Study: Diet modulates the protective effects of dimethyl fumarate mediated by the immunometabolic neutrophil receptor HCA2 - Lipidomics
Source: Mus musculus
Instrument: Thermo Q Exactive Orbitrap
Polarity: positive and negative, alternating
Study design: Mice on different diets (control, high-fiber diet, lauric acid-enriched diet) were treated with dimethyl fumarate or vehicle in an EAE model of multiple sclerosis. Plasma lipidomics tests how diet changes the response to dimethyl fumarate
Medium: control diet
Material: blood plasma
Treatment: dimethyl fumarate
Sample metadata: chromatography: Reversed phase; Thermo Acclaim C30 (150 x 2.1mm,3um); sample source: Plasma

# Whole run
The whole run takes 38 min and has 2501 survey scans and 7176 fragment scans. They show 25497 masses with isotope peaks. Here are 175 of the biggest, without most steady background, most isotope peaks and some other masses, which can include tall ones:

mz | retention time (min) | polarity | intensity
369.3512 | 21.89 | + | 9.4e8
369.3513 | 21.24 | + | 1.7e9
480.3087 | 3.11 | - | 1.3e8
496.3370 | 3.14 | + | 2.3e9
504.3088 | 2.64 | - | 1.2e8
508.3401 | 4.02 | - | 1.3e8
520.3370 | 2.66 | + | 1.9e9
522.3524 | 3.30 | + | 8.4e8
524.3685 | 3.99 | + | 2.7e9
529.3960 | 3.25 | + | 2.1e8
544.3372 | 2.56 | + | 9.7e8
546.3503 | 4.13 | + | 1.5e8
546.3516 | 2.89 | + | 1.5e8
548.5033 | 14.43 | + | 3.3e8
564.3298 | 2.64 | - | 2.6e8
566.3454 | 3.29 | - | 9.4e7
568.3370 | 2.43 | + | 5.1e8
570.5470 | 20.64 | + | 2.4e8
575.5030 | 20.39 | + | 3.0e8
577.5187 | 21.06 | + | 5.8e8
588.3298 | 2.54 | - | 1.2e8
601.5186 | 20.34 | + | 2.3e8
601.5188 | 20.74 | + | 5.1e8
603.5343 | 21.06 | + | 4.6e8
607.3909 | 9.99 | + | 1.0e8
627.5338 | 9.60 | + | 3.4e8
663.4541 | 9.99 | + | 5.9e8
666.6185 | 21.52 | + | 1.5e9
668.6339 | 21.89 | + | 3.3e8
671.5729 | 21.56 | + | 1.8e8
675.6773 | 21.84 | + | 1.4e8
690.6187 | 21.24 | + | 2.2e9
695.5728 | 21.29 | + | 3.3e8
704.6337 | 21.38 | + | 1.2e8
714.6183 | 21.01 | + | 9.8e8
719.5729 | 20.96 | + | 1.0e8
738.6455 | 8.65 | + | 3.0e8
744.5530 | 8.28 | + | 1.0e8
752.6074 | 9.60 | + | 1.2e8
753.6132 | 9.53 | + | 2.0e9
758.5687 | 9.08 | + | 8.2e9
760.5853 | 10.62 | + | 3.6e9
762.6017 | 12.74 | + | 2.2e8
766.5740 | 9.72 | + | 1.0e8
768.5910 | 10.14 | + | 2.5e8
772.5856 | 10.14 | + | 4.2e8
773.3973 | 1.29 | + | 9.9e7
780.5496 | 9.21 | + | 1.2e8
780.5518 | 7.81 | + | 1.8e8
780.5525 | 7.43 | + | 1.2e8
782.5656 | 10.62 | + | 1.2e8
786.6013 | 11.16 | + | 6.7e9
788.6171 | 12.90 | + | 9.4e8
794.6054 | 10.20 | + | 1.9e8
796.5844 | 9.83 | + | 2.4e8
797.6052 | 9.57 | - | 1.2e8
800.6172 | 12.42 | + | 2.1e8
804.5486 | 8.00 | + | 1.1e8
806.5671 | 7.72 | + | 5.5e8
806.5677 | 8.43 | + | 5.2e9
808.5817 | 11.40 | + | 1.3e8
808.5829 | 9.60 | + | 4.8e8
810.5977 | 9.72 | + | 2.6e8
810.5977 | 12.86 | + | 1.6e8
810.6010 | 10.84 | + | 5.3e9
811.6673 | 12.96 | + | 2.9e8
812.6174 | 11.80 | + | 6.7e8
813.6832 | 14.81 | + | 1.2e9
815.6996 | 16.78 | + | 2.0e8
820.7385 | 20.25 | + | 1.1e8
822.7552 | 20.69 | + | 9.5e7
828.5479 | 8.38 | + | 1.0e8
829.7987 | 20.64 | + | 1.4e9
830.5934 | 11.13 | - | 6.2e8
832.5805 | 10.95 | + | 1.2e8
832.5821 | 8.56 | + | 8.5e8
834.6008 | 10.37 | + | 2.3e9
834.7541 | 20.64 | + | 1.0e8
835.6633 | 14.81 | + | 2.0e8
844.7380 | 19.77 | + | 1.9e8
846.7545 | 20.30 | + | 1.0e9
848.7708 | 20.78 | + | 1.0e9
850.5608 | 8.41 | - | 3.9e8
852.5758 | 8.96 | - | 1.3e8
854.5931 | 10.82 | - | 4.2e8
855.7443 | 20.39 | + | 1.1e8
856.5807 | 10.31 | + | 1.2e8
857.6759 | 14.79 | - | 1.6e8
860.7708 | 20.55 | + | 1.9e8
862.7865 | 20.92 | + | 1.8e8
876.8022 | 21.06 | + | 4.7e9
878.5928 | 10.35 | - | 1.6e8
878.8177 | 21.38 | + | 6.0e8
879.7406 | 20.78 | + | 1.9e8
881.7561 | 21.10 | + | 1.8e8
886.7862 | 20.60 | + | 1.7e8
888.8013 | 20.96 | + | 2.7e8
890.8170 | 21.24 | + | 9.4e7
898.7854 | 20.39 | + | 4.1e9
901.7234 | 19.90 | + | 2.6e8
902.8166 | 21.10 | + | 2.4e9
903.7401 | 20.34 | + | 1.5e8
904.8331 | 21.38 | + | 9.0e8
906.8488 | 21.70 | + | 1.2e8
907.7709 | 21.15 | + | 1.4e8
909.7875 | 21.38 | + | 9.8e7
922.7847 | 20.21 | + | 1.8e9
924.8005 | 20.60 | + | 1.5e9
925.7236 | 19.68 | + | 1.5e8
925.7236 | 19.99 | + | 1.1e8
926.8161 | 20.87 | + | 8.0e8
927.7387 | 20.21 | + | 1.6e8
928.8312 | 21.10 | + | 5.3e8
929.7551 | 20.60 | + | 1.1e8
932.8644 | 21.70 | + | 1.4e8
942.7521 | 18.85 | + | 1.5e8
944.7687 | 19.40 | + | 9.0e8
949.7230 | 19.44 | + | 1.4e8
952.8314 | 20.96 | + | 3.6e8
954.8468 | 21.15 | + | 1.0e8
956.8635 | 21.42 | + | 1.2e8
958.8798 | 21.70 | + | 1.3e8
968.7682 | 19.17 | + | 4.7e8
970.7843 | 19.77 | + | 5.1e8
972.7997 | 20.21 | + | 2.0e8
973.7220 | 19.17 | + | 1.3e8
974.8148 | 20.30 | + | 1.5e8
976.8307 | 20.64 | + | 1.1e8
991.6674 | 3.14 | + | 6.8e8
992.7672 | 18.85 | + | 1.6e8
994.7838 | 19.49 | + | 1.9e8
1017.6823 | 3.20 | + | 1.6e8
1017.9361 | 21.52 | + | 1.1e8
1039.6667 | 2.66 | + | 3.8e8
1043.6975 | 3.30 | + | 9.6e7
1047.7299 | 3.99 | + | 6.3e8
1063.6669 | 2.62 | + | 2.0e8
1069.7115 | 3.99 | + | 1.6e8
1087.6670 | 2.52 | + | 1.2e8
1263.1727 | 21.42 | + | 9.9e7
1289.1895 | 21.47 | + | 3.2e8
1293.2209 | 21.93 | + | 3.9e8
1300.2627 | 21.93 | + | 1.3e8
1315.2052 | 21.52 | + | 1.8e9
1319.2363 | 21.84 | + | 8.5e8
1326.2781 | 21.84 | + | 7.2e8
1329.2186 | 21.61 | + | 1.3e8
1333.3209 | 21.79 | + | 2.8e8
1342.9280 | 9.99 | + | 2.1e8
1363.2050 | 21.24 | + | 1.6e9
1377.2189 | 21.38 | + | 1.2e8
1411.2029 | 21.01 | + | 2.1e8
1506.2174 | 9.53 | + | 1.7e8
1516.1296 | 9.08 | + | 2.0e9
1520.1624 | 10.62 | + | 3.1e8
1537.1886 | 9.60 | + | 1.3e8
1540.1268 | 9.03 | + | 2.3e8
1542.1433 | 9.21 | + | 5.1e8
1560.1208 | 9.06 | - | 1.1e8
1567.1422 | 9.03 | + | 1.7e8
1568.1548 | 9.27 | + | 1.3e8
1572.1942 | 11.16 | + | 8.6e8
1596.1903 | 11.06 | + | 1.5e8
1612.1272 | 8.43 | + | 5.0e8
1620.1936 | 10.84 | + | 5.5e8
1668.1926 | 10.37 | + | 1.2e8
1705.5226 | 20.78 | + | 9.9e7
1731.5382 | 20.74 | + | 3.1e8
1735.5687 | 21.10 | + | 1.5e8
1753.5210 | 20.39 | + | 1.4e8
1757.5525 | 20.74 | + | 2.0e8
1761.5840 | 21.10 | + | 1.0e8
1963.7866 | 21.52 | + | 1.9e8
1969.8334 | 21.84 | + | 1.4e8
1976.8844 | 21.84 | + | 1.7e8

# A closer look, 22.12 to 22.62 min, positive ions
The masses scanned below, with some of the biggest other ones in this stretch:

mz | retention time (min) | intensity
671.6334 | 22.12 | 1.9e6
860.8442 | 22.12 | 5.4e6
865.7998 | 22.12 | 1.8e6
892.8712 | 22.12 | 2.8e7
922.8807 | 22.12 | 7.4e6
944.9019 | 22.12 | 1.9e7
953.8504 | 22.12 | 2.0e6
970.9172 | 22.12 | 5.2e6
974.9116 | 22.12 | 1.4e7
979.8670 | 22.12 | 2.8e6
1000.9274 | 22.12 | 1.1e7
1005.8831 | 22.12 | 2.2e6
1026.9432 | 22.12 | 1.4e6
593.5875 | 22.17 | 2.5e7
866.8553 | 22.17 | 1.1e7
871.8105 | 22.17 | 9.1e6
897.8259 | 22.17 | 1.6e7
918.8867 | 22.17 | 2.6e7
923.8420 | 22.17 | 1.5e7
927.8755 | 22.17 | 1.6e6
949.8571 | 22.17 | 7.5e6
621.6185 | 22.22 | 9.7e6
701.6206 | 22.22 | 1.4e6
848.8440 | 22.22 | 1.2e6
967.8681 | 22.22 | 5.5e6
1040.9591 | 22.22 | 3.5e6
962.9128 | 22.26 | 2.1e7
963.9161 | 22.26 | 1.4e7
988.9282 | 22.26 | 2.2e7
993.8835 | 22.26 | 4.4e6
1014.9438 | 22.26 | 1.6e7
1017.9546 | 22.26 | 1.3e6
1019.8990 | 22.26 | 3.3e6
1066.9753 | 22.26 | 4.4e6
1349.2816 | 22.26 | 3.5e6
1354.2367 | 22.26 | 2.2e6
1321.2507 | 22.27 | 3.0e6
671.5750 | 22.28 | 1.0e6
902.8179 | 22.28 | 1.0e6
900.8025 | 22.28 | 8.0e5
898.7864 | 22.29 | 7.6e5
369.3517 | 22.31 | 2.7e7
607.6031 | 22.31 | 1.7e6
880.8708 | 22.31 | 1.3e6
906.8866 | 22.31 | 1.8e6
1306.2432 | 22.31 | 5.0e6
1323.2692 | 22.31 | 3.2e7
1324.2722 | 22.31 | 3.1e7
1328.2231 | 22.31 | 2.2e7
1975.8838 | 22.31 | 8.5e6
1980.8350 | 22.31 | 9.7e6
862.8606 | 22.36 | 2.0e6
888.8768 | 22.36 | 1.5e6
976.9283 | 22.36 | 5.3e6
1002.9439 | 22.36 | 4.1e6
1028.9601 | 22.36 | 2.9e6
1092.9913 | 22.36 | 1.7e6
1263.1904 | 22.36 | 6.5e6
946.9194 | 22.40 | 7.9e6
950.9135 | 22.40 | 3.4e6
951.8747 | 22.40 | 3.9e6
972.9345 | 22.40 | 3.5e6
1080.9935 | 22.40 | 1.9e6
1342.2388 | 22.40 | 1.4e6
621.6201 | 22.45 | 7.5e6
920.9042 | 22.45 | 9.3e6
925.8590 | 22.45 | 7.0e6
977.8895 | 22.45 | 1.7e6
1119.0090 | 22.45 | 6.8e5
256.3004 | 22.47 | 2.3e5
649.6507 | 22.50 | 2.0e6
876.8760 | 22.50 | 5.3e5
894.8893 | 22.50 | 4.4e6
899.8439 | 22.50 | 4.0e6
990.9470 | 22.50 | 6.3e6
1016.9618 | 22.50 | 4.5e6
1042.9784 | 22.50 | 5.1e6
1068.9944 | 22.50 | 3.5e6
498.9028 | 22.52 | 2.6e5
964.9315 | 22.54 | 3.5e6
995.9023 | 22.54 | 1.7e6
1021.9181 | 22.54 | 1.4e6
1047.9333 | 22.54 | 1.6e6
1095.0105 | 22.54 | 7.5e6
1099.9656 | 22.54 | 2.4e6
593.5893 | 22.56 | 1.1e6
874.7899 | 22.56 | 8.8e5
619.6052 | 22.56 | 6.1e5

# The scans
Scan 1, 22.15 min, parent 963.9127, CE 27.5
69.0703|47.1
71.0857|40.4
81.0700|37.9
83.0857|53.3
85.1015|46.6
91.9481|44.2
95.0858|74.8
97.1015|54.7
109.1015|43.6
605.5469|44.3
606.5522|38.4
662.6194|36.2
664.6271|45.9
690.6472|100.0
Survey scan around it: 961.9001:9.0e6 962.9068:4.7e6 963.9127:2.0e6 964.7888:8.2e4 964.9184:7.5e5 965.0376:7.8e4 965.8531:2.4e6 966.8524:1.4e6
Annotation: Best ion formula, uncertain: C60H119N2O6+. This ion alone may not settle the call. Confidence 0.52.
Assigned peaks: m/z 69.0703 C5H9+ | m/z 71.0857 C5H11+ | m/z 81.0700 C6H9+ | m/z 83.0857 C6H11+ | m/z 85.1015 C6H13+ | m/z 95.0858 C7H11+ | m/z 97.1015 C7H13+ | m/z 109.1015 C8H13+ | m/z 605.5469 C34H73N2O6+ | m/z 606.5522 C38H72NO4+ | m/z 664.6271 C42H82NO4+ | m/z 690.6472 C44H84NO4+

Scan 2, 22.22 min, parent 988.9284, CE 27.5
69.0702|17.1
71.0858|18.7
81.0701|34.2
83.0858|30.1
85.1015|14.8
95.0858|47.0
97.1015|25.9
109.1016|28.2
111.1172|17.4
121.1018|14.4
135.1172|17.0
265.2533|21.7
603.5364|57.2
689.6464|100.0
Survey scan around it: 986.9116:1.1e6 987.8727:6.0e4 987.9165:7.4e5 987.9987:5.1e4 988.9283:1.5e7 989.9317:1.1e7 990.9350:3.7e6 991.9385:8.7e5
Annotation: Lipid: TG 60:2 (C63H118O6, [M+NH4]+).
Assigned peaks: m/z 69.0702 C5H9+ | m/z 71.0858 C5H11+ | m/z 81.0701 C6H9+ | m/z 83.0858 C6H11+ | m/z 85.1015 C6H13+ | m/z 95.0858 C7H11+ | m/z 97.1015 C7H13+ | m/z 109.1016 C8H13+ | m/z 111.1172 C8H15+ | m/z 121.1018 C9H13+ | m/z 135.1172 C10H15+ | m/z 265.2533 C18H33O+ | m/z 603.5364 C39H71O4+ | m/z 689.6464 C45H85O4+

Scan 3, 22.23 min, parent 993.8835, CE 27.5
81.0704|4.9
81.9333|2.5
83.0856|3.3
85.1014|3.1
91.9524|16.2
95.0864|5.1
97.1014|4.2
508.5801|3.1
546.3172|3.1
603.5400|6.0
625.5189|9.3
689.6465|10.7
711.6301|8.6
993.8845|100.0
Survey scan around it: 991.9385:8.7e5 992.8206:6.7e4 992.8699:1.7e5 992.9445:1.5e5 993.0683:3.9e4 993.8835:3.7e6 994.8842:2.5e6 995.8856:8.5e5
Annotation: Elutes with scan 2, and the two masses fit one molecule, C63H118O6, as [M+NH4]+ there and [M+Na]+ here. The ion is then C63H118NaO6+.
Assigned peaks: m/z 81.0704 C6H9+ | m/z 83.0856 C6H11+ | m/z 85.1014 C6H13+ | m/z 95.0864 C7H11+ | m/z 97.1014 C7H13+ | m/z 603.5400 C39H71O4+ | m/z 625.5189 C39H70NaO4+ | m/z 993.8845 precursor

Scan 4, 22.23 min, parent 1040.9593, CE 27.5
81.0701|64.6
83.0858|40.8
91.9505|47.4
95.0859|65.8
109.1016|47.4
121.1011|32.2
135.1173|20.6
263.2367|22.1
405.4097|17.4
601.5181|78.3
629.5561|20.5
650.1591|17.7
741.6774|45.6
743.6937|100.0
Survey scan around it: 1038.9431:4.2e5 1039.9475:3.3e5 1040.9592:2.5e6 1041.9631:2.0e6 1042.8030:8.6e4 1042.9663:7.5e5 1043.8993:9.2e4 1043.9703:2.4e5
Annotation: Likely formula C67H122O6 ([M+NH4]+, ion C67H126NO6+). Confidence 0.90. Class: Glycerolipids.
Assigned peaks: m/z 81.0701 C6H9+ | m/z 83.0858 C6H11+ | m/z 95.0859 C7H11+ | m/z 109.1016 C8H13+ | m/z 121.1011 C9H13+ | m/z 135.1173 C10H15+ | m/z 263.2367 C18H31O+ | m/z 405.4097 C28H53O+ | m/z 601.5181 C39H69O4+ | m/z 629.5561 C41H73O4+ | m/z 741.6774 C49H89O4+ | m/z 743.6937 C49H91O4+

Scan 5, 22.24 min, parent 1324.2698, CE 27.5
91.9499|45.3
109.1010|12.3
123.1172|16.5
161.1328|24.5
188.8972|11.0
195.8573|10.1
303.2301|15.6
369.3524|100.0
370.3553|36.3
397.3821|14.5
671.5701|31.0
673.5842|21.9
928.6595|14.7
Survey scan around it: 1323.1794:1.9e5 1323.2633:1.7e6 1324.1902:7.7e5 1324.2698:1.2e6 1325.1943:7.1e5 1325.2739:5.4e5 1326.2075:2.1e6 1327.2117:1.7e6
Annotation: By mass alone: 161.1328 C12H17+, 123.1172 C9H15+. No confident formula. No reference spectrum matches.

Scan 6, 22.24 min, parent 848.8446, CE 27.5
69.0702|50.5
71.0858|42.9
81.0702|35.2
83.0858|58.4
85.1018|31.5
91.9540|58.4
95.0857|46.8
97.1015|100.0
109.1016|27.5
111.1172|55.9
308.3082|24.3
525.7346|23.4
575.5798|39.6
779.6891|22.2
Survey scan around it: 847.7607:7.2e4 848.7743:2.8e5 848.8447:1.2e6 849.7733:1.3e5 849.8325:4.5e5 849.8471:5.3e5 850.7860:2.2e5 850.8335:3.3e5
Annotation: Best ion formula, uncertain: C55H110NO4+. This ion alone may not settle the call. Confidence 0.65.
Assigned peaks: m/z 69.0702 C5H9+ | m/z 71.0858 C5H11+ | m/z 81.0702 C6H9+ | m/z 83.0858 C6H11+ | m/z 85.1018 C6H13+ | m/z 95.0857 C7H11+ | m/z 97.1015 C7H13+ | m/z 109.1016 C8H13+ | m/z 111.1172 C8H15+ | m/z 575.5798 C39H75O2+

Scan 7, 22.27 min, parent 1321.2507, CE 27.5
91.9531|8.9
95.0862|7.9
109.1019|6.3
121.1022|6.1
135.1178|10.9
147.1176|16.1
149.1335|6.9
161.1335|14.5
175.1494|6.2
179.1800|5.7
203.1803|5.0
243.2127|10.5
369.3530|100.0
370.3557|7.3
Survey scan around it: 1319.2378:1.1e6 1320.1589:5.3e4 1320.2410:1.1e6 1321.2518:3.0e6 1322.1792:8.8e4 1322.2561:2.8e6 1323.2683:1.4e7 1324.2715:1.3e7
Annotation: By mass alone: 161.1335 C12H17+, 149.1335 C11H17+, 147.1176 C11H15+, 135.1178 C10H15+, 121.1022 C9H13+, 109.1019 C8H13+, 95.0862 C7H11+. No confident formula. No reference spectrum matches.

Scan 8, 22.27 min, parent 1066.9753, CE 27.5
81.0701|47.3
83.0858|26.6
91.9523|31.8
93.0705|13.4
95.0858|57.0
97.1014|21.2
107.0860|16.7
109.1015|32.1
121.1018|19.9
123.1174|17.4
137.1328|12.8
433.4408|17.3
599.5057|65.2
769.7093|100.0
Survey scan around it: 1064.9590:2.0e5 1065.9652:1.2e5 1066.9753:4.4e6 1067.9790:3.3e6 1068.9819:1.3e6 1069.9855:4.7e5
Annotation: Best ion formula, uncertain: C69H128NO6+.
Assigned peaks: m/z 81.0701 C6H9+ | m/z 83.0858 C6H11+ | m/z 93.0705 C7H9+ | m/z 95.0858 C7H11+ | m/z 97.1014 C7H13+ | m/z 107.0860 C8H11+ | m/z 109.1015 C8H13+ | m/z 121.1018 C9H13+ | m/z 123.1174 C9H15+ | m/z 137.1328 C10H17+ | m/z 433.4408 C30H57O+ | m/z 599.5057 C39H67O4+ | m/z 769.7093 C51H93O4+

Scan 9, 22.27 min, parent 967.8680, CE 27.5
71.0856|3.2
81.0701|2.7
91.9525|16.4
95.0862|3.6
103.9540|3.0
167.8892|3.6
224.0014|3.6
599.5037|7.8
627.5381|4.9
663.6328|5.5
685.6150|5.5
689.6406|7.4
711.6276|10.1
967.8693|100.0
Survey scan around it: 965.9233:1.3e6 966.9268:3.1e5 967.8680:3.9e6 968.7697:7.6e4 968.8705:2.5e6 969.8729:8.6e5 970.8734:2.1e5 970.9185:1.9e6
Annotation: Best ion formula, uncertain: C61H116NaO6+. Confidence 0.77. Class: Glycerolipids.
Assigned peaks: m/z 71.0856 C5H11+ | m/z 81.0701 C6H9+ | m/z 95.0862 C7H11+ | m/z 599.5037 C37H68NaO4+ | m/z 627.5381 C39H72NaO4+ | m/z 689.6406 C43H86NaO4+ | m/z 711.6276 C45H84NaO4+ | m/z 967.8693 precursor

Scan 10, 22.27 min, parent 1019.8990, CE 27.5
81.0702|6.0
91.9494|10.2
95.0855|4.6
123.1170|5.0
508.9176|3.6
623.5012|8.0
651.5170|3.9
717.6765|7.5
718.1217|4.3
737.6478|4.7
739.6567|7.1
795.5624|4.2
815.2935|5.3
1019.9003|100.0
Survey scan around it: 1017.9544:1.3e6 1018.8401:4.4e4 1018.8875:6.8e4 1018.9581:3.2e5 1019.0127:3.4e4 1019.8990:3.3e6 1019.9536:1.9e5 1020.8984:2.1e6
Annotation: Best ion formula, uncertain: C65H120NaO6+. This ion alone may not settle the call. Confidence 0.70.
Assigned peaks: m/z 81.0702 C6H9+ | m/z 95.0855 C7H11+ | m/z 123.1170 C9H15+ | m/z 623.5012 C39H68NaO4+ | m/z 1019.9003 precursor

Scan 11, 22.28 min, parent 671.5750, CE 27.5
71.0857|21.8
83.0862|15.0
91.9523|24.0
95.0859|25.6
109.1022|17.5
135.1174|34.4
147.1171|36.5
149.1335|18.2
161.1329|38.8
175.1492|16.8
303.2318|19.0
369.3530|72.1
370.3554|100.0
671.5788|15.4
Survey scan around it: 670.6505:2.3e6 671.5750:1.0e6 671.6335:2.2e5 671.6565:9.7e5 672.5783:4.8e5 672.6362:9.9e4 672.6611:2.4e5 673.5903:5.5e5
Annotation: Tentatively the lipid CE 18:2 (C45H76O2, [M+Na]+). This ion alone may not settle the call. Confidence 0.56. The spectrum may be mixed.
Assigned peaks: m/z 71.0857 C5H11+ | m/z 83.0862 C6H11+ | m/z 95.0859 C7H11+ | m/z 109.1022 C8H13+ | m/z 135.1174 C10H15+ | m/z 147.1171 C11H15+ | m/z 149.1335 C11H17+ | m/z 161.1329 C12H17+ | m/z 175.1492 C13H19+ | m/z 671.5788 precursor

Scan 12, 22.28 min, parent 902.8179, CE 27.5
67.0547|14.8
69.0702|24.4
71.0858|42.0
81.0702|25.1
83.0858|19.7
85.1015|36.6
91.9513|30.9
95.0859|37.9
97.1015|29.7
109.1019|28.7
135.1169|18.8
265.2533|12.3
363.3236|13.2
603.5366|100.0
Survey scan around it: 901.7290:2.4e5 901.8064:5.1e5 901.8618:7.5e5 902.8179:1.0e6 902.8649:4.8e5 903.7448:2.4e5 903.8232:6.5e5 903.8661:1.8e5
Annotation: triacylglycerol; TG 54:3; C57H104O6; [M+NH4]+.
Assigned peaks: m/z 67.0547 C5H7+ | m/z 69.0702 C5H9+ | m/z 71.0858 C5H11+ | m/z 81.0702 C6H9+ | m/z 83.0858 C6H11+ | m/z 85.1015 C6H13+ | m/z 95.0859 C7H11+ | m/z 97.1015 C7H13+ | m/z 109.1019 C8H13+ | m/z 135.1169 C10H15+ | m/z 265.2533 C18H33O+ | m/z 603.5366 C39H71O4+

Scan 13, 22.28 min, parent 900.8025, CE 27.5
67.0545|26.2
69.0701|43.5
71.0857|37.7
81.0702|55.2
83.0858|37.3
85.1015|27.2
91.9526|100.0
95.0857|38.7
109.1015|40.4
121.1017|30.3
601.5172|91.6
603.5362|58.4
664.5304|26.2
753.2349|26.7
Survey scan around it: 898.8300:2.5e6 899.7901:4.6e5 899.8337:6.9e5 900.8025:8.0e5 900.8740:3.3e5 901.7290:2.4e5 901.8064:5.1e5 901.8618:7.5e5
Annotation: Best ion formula, uncertain: C57H106NO6+. Confidence 0.83. Class: Glycerolipids.
Assigned peaks: m/z 67.0545 C5H7+ | m/z 69.0701 C5H9+ | m/z 71.0857 C5H11+ | m/z 81.0702 C6H9+ | m/z 83.0858 C6H11+ | m/z 85.1015 C6H13+ | m/z 95.0857 C7H11+ | m/z 109.1015 C8H13+ | m/z 121.1017 C9H13+ | m/z 601.5172 C39H69O4+ | m/z 603.5362 C39H71O4+

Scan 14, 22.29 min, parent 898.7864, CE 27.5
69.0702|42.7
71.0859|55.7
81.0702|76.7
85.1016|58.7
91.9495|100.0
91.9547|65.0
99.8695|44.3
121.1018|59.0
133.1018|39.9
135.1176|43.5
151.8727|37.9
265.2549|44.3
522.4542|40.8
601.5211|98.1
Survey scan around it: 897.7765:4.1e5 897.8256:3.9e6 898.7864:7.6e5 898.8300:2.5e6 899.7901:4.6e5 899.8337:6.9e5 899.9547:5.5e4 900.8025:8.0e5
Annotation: Best ion formula, uncertain: C57H104NO6+. Confidence 0.76. Class: Glycerolipids. The spectrum may be mixed.
Assigned peaks: m/z 69.0702 C5H9+ | m/z 71.0859 C5H11+ | m/z 81.0702 C6H9+ | m/z 85.1016 C6H13+ | m/z 121.1018 C9H13+ | m/z 133.1018 C10H13+ | m/z 135.1176 C10H15+ | m/z 265.2549 C18H33O+ | m/z 522.4542 C32H60NO4+ | m/z 601.5211 C39H69O4+

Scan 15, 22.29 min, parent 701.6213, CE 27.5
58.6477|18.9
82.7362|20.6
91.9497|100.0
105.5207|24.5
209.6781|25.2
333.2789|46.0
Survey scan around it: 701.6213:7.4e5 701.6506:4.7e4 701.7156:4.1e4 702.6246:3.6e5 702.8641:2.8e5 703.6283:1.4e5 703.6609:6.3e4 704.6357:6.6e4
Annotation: Ion formula C47H82NaO2+; adduct and structure open. This ion alone may not settle the call. Some main peaks are unassigned, so the spectrum may be mixed.

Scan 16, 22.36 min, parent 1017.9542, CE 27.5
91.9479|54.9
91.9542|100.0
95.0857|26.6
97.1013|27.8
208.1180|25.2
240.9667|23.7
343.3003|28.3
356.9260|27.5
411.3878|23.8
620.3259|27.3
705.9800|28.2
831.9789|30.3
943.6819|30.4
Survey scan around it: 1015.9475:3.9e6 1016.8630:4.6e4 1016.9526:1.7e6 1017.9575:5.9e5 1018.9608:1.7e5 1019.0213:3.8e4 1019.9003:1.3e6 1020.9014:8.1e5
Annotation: Ion formula C64H125N2O6+; adduct and structure open. This ion alone may not settle the call. Some main peaks are unassigned, so the spectrum may be mixed.

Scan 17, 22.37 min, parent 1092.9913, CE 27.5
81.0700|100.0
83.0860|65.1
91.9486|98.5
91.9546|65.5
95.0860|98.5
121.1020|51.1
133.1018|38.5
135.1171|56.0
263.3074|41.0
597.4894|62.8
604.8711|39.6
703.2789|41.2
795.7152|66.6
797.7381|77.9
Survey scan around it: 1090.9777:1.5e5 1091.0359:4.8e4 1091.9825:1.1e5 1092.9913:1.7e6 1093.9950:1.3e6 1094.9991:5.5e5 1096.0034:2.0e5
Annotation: Best ion formula, uncertain: C71H130NO6+. Confidence 0.74.
Assigned peaks: m/z 81.0700 C6H9+ | m/z 83.0860 C6H11+ | m/z 95.0860 C7H11+ | m/z 121.1020 C9H13+ | m/z 133.1018 C10H13+ | m/z 135.1171 C10H15+ | m/z 797.7381 C53H97O4+

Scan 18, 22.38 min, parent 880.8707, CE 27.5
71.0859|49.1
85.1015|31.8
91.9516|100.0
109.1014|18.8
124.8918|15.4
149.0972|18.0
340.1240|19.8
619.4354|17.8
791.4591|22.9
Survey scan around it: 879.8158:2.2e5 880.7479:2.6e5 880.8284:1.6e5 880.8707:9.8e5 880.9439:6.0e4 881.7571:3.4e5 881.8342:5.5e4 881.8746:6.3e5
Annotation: By mass alone: 109.1014 C8H13+, 85.1015 C6H13+, 71.0859 C5H11+. No confident formula. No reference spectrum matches.

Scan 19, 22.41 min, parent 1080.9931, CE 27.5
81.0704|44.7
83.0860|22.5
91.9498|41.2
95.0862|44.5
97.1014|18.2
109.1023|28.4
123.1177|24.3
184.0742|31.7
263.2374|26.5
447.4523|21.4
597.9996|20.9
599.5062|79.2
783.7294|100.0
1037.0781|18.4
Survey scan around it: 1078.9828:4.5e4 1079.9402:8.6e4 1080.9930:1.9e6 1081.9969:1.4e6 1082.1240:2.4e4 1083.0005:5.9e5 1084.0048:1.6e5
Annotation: By mass alone: 123.1177 C9H15+, 109.1023 C8H13+, 97.1014 C7H13+, 95.0862 C7H11+, 83.0860 C6H11+, 81.0704 C6H9+. No confident formula. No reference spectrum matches.

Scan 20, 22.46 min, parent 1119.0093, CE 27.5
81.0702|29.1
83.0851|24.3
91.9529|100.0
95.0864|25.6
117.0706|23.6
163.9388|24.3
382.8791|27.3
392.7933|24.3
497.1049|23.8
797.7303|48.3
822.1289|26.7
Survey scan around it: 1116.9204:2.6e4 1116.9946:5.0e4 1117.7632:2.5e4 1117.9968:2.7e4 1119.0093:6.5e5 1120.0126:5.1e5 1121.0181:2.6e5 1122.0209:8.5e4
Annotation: By mass alone: 117.0706 C9H9+, 95.0864 C7H11+, 83.0851 C6H11+, 81.0702 C6H9+. No confident formula. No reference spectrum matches.

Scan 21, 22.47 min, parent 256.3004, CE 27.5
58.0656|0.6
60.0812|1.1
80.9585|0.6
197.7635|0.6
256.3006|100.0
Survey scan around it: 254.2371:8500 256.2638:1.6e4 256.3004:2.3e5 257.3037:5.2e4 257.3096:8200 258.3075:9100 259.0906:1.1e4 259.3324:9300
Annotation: Ion formula C17H38N+; adduct and structure open. Confidence 0.92. Class: Organonitrogen compounds.
Assigned peaks: m/z 58.0656 C3H8N+ | m/z 60.0812 C3H10N+ | m/z 256.3006 precursor

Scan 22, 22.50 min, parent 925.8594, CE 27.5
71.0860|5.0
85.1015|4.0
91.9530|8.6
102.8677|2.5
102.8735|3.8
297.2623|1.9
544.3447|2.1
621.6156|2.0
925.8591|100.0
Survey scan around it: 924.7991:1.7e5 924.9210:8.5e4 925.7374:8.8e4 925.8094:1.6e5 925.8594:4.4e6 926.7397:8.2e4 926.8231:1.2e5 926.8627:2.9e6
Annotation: By mass alone: 85.1015 C6H13+, 71.0860 C5H11+. No confident formula. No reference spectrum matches.

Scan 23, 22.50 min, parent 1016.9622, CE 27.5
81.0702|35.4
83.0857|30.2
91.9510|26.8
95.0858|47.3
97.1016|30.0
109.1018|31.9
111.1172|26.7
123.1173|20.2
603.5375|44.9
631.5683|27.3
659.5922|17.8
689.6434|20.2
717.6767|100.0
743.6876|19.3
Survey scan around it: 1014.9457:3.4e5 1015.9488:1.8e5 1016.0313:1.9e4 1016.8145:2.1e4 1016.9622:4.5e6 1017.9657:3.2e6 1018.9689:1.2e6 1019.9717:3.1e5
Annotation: triacylglycerol; TG 62:2; C65H122O6; [M+NH4]+. Sum composition; the individual chains are not resolved.
Assigned peaks: m/z 81.0702 C6H9+ | m/z 83.0857 C6H11+ | m/z 95.0858 C7H11+ | m/z 97.1016 C7H13+ | m/z 109.1018 C8H13+ | m/z 111.1172 C8H15+ | m/z 123.1173 C9H15+ | m/z 603.5375 C39H71O4+ | m/z 631.5683 C41H75O4+ | m/z 689.6434 C45H85O4+ | m/z 717.6767 C47H89O4+ | m/z 743.6876 C49H91O4+

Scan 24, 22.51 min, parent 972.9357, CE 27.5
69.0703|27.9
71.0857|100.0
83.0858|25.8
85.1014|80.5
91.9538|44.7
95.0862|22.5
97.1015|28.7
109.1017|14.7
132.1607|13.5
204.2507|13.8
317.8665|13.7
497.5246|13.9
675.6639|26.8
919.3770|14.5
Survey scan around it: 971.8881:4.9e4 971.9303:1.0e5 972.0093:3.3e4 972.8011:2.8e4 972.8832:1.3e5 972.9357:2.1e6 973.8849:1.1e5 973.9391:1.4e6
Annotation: By mass alone: 109.1017 C8H13+, 97.1015 C7H13+, 95.0862 C7H11+, 85.1014 C6H13+, 83.0858 C6H11+, 71.0857 C5H11+, 69.0703 C5H9+. No confident formula. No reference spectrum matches.

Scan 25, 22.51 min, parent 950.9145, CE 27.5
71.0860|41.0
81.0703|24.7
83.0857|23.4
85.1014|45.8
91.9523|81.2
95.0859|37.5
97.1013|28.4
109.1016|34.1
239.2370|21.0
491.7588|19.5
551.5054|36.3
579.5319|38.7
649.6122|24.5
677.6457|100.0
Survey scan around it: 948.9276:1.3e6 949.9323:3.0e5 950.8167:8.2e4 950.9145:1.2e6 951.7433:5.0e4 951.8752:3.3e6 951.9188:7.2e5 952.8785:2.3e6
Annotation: Level 3: TG 57:0 | C60H116O6 | [M+NH4]+.
Assigned peaks: m/z 71.0860 C5H11+ | m/z 81.0703 C6H9+ | m/z 83.0857 C6H11+ | m/z 85.1014 C6H13+ | m/z 95.0859 C7H11+ | m/z 97.1013 C7H13+ | m/z 109.1016 C8H13+ | m/z 239.2370 C16H31O+ | m/z 551.5054 C35H67O4+ | m/z 579.5319 C37H71O4+ | m/z 649.6122 C42H81O4+ | m/z 677.6457 C44H85O4+

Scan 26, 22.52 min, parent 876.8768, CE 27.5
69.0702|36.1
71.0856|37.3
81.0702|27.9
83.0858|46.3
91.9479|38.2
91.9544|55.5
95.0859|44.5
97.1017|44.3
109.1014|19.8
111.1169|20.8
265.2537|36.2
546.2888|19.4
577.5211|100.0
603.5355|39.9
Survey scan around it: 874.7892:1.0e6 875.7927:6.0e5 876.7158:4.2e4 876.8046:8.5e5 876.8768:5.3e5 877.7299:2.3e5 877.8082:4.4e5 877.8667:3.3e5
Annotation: By mass alone: 111.1169 C8H15+, 109.1014 C8H13+, 97.1017 C7H13+, 95.0859 C7H11+, 83.0858 C6H11+, 81.0702 C6H9+, 71.0856 C5H11+, 69.0702 C5H9+. No confident formula. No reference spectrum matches. The spectrum may be mixed.

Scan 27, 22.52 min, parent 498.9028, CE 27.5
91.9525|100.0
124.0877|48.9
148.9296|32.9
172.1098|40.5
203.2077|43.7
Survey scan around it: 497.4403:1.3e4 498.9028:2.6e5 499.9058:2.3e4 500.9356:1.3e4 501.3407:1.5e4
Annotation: Likely salt cluster ion. A better scan would help confirm this. Confidence 0.78.

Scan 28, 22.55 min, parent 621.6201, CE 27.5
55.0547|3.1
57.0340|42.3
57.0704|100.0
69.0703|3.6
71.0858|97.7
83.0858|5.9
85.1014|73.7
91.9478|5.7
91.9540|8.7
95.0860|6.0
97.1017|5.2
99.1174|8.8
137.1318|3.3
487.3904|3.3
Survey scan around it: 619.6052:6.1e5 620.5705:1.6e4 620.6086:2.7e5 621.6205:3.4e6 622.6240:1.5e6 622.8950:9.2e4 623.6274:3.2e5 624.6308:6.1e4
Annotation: Tentative formulas, best first: C41H81O3+ 0.54. The first would be C41H80O3 as [M+H]+. If C41H81O3+: fragment formulas: 99.1174 C7H15+, 97.1017 C7H13+, 95.0860 C7H11+, 85.1014 C6H13+, 83.0858 C6H11+, 71.0858 C5H11+, 57.0704 C4H9+, 57.0340 C3H5O+. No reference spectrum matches.

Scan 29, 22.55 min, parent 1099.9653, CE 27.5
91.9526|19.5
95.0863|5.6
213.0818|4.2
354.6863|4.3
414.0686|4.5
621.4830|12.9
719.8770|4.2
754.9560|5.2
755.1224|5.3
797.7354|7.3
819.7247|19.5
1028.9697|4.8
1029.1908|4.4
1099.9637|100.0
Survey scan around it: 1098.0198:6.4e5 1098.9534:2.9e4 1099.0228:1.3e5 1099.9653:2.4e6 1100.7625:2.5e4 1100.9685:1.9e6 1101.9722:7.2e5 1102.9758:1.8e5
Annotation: Ion formula C71H128NaO6+; adduct and structure open. This ion alone may not settle the call.

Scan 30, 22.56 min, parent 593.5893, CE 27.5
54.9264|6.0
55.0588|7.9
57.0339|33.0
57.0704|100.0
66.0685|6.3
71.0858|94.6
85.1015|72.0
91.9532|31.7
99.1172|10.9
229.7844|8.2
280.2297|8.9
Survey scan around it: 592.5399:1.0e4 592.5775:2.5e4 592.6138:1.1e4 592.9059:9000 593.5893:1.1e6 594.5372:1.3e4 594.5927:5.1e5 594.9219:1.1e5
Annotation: By mass alone: 99.1172 C7H15+, 85.1015 C6H13+, 71.0858 C5H11+, 57.0704 C4H9+, 57.0339 C3H5O+. Tentative formulas, best first: C39H77O3+ 0.49. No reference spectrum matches.

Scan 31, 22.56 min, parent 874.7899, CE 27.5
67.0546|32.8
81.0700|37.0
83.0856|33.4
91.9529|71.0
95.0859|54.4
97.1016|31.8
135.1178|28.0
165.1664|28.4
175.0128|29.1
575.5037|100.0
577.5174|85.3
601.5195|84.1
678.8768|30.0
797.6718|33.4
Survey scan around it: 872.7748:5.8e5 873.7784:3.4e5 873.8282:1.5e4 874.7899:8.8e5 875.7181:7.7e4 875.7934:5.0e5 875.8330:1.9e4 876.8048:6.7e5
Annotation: Ion formula C55H104NO6+; adduct and structure open. Confidence 1.00. Class: Glycerolipids.
Assigned peaks: m/z 67.0546 C5H7+ | m/z 81.0700 C6H9+ | m/z 83.0856 C6H11+ | m/z 95.0859 C7H11+ | m/z 97.1016 C7H13+ | m/z 135.1178 C10H15+ | m/z 575.5037 C37H67O4+ | m/z 577.5174 C37H69O4+ | m/z 601.5195 C39H69O4+

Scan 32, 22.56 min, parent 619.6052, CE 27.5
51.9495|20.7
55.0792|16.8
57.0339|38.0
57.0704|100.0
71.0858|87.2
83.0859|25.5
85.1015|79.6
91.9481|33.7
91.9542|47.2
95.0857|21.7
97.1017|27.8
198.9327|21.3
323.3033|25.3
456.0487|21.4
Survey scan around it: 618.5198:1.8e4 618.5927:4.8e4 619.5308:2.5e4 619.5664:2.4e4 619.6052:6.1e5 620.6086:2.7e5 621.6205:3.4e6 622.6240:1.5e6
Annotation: By mass alone: 97.1017 C7H13+, 95.0857 C7H11+, 85.1015 C6H13+, 83.0859 C6H11+, 71.0858 C5H11+, 57.0704 C4H9+, 57.0339 C3H5O+. Tentative formulas, best first: C41H79O3+ 0.39. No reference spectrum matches.

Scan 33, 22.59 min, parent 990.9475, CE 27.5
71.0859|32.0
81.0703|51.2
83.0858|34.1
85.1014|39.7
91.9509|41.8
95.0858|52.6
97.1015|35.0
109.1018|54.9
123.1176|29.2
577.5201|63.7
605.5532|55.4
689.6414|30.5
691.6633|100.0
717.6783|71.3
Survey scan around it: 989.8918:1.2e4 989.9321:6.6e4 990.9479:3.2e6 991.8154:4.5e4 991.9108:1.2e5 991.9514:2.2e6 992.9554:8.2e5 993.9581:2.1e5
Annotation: triacylglycerol; TG 60:1; C63H120O6; [M+NH4]+. Only the total of carbons and double bonds is known.
Assigned peaks: m/z 71.0859 C5H11+ | m/z 81.0703 C6H9+ | m/z 83.0858 C6H11+ | m/z 85.1014 C6H13+ | m/z 95.0858 C7H11+ | m/z 97.1015 C7H13+ | m/z 109.1018 C8H13+ | m/z 123.1176 C9H15+ | m/z 577.5201 C37H69O4+ | m/z 605.5532 C39H73O4+ | m/z 689.6414 C45H85O4+ | m/z 691.6633 C45H87O4+ | m/z 717.6783 C47H89O4+

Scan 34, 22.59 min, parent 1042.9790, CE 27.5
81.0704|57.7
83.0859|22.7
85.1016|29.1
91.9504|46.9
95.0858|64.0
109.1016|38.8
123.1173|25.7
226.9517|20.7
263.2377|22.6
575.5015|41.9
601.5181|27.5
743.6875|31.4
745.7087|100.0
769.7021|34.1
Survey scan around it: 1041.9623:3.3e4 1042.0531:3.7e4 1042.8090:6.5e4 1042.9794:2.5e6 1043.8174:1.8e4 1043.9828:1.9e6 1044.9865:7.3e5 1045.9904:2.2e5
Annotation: By mass alone: 123.1173 C9H15+, 109.1016 C8H13+, 95.0858 C7H11+, 85.1016 C6H13+, 83.0859 C6H11+, 81.0704 C6H9+. No confident formula. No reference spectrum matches. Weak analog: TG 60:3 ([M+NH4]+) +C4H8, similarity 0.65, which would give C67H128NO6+.

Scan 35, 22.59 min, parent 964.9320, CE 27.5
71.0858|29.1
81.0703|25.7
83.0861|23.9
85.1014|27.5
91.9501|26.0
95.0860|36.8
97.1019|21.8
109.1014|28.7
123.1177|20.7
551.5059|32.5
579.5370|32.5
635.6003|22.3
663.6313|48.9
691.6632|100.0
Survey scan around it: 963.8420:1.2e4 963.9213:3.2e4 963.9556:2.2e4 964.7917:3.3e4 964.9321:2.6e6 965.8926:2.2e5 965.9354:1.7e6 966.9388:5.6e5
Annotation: Best ion formula, uncertain: C61H122NO6+.
Assigned peaks: m/z 71.0858 C5H11+ | m/z 81.0703 C6H9+ | m/z 83.0861 C6H11+ | m/z 85.1014 C6H13+ | m/z 95.0860 C7H11+ | m/z 97.1019 C7H13+ | m/z 109.1014 C8H13+ | m/z 123.1177 C9H15+ | m/z 551.5059 C35H67O4+ | m/z 579.5370 C37H71O4+ | m/z 635.6003 C41H79O4+ | m/z 663.6313 C43H83O4+ | m/z 691.6632 C45H87O4+

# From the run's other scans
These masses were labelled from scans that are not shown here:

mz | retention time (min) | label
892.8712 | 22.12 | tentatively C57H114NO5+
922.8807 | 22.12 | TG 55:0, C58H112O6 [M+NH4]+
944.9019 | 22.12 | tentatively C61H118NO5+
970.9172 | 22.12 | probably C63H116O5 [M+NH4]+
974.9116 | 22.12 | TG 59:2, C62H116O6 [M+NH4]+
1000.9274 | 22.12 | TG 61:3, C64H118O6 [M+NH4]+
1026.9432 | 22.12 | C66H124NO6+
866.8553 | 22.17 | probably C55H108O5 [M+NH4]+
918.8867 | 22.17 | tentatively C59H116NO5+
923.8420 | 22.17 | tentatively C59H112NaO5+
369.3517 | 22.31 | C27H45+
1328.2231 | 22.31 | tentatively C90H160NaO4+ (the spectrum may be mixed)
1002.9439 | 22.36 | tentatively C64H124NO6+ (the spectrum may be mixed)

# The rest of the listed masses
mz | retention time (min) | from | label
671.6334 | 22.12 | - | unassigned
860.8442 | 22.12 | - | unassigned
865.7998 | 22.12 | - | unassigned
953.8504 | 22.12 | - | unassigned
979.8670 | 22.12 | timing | probably [M+Na]+ of the molecule that gives 974.9116 (TG 59:2)
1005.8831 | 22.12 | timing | probably [M+Na]+ of the molecule that gives 1000.9274 (TG 61:3)
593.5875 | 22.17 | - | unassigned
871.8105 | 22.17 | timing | probably [M+Na]+ of the molecule that gives 866.8553 (C55H108O5)
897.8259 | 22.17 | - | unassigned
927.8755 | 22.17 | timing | probably [M+H]+ of the molecule that gives 944.9019 (tentatively C61H114O5)
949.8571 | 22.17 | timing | probably [M+Na]+ of the molecule that gives 944.9019 (tentatively C61H114O5)
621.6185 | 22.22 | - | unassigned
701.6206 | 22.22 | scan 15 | probably C47H82NaO2+ (the spectrum may be mixed)
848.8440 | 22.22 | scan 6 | tentatively C55H110NO4+
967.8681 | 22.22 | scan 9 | tentatively C61H116NaO6+
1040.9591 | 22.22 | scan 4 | probably C67H122O6 [M+NH4]+
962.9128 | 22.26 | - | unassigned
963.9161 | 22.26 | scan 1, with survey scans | probably an isotope peak of 962.9128, and not the ion that its scan alone suggests
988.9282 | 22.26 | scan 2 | TG 60:2, C63H118O6 [M+NH4]+
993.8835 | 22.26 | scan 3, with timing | probably [M+Na]+ of the molecule that gives 988.9282 (TG 60:2)
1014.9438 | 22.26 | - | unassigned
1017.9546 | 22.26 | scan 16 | probably C64H125N2O6+ (the spectrum may be mixed)
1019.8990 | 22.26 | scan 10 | tentatively C65H120NaO6+
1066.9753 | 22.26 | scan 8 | tentatively C69H128NO6+
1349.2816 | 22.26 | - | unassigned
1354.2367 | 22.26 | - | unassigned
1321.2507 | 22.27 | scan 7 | unassigned
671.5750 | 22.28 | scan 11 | tentatively CE 18:2, C45H76O2 [M+Na]+ (the spectrum may be mixed)
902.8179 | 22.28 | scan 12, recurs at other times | TG 54:3, C57H104O6 [M+NH4]+ (perhaps background, or a peak's tail)
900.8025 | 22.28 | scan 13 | tentatively C57H106NO6+
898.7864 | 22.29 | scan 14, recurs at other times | tentatively C57H104NO6+ (the spectrum may be mixed) (perhaps background, or a peak's tail)
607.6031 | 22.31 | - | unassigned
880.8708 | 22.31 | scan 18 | unassigned
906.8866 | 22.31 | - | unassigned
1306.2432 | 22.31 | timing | probably [M+H]+ of the molecule that gives 1328.2231 (tentatively C90H160O4)
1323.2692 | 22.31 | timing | probably [M+NH4]+ of the molecule that gives 1328.2231 (tentatively C90H160O4)
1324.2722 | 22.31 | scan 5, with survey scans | probably an isotope peak of 1323.2692
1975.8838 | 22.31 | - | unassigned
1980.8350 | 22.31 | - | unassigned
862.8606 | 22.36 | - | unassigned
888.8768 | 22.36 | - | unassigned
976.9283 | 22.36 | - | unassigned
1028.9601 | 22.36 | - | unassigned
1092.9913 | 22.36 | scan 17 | tentatively C71H130NO6+
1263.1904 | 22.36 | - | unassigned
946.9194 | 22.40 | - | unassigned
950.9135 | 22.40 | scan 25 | TG 57:0, C60H116O6 [M+NH4]+
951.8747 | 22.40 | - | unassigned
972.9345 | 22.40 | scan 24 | unassigned
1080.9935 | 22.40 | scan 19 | unassigned
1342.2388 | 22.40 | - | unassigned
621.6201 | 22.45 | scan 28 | unassigned
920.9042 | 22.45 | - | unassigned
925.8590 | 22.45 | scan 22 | unassigned
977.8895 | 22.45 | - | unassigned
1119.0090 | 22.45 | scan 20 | unassigned
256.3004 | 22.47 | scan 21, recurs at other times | C17H38N+ (perhaps background, or a peak's tail)
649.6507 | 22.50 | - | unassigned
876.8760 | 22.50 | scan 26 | unassigned
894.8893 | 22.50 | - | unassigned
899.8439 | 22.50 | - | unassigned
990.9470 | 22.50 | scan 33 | TG 60:1, C63H120O6 [M+NH4]+
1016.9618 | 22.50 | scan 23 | TG 62:2, C65H122O6 [M+NH4]+
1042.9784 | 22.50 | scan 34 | unassigned
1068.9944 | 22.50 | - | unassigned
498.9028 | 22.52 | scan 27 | probably a salt cluster ion
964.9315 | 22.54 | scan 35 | tentatively C61H122NO6+
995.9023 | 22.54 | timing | probably [M+Na]+ of the molecule that gives 990.9470 (TG 60:1)
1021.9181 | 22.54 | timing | probably [M+Na]+ of the molecule that gives 1016.9618 (TG 62:2)
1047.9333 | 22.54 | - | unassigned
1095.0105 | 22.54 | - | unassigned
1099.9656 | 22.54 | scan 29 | probably C71H128NaO6+
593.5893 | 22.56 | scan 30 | unassigned
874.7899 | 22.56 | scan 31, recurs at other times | C55H104NO6+ (perhaps background, or a peak's tail)
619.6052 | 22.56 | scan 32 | unassigned

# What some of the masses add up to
- At 22.12 min, 2 masses probably come from one molecule, TG 59:2 (C62H116O6): 974.9116 [M+NH4]+ and 979.8670 [M+Na]+.
- At 22.12 min, 2 masses probably come from one molecule, TG 61:3 (C64H118O6): 1000.9274 [M+NH4]+ and 1005.8831 [M+Na]+.
- At 22.12 min, 3 masses probably come from one molecule, C61H114O5: 944.9019 [M+NH4]+, 927.8755 [M+H]+ and 949.8571 [M+Na]+.
- At 22.17 min, 2 masses probably come from one molecule, C55H108O5: 866.8553 [M+NH4]+ and 871.8105 [M+Na]+.
- At 22.26 min, 2 masses probably come from one molecule, TG 60:2 (C63H118O6): 988.9282 [M+NH4]+ and 993.8835 [M+Na]+.
- At 22.31 min, 3 masses probably come from one molecule, C90H160O4: 1328.2231 [M+Na]+, 1306.2432 [M+H]+ and 1323.2692 [M+NH4]+.
- At 22.50 min, 2 masses probably come from one molecule, TG 60:1 (C63H120O6): 990.9470 [M+NH4]+ and 995.9023 [M+Na]+.
- At 22.50 min, 2 masses probably come from one molecule, TG 62:2 (C65H122O6): 1016.9618 [M+NH4]+ and 1021.9181 [M+Na]+.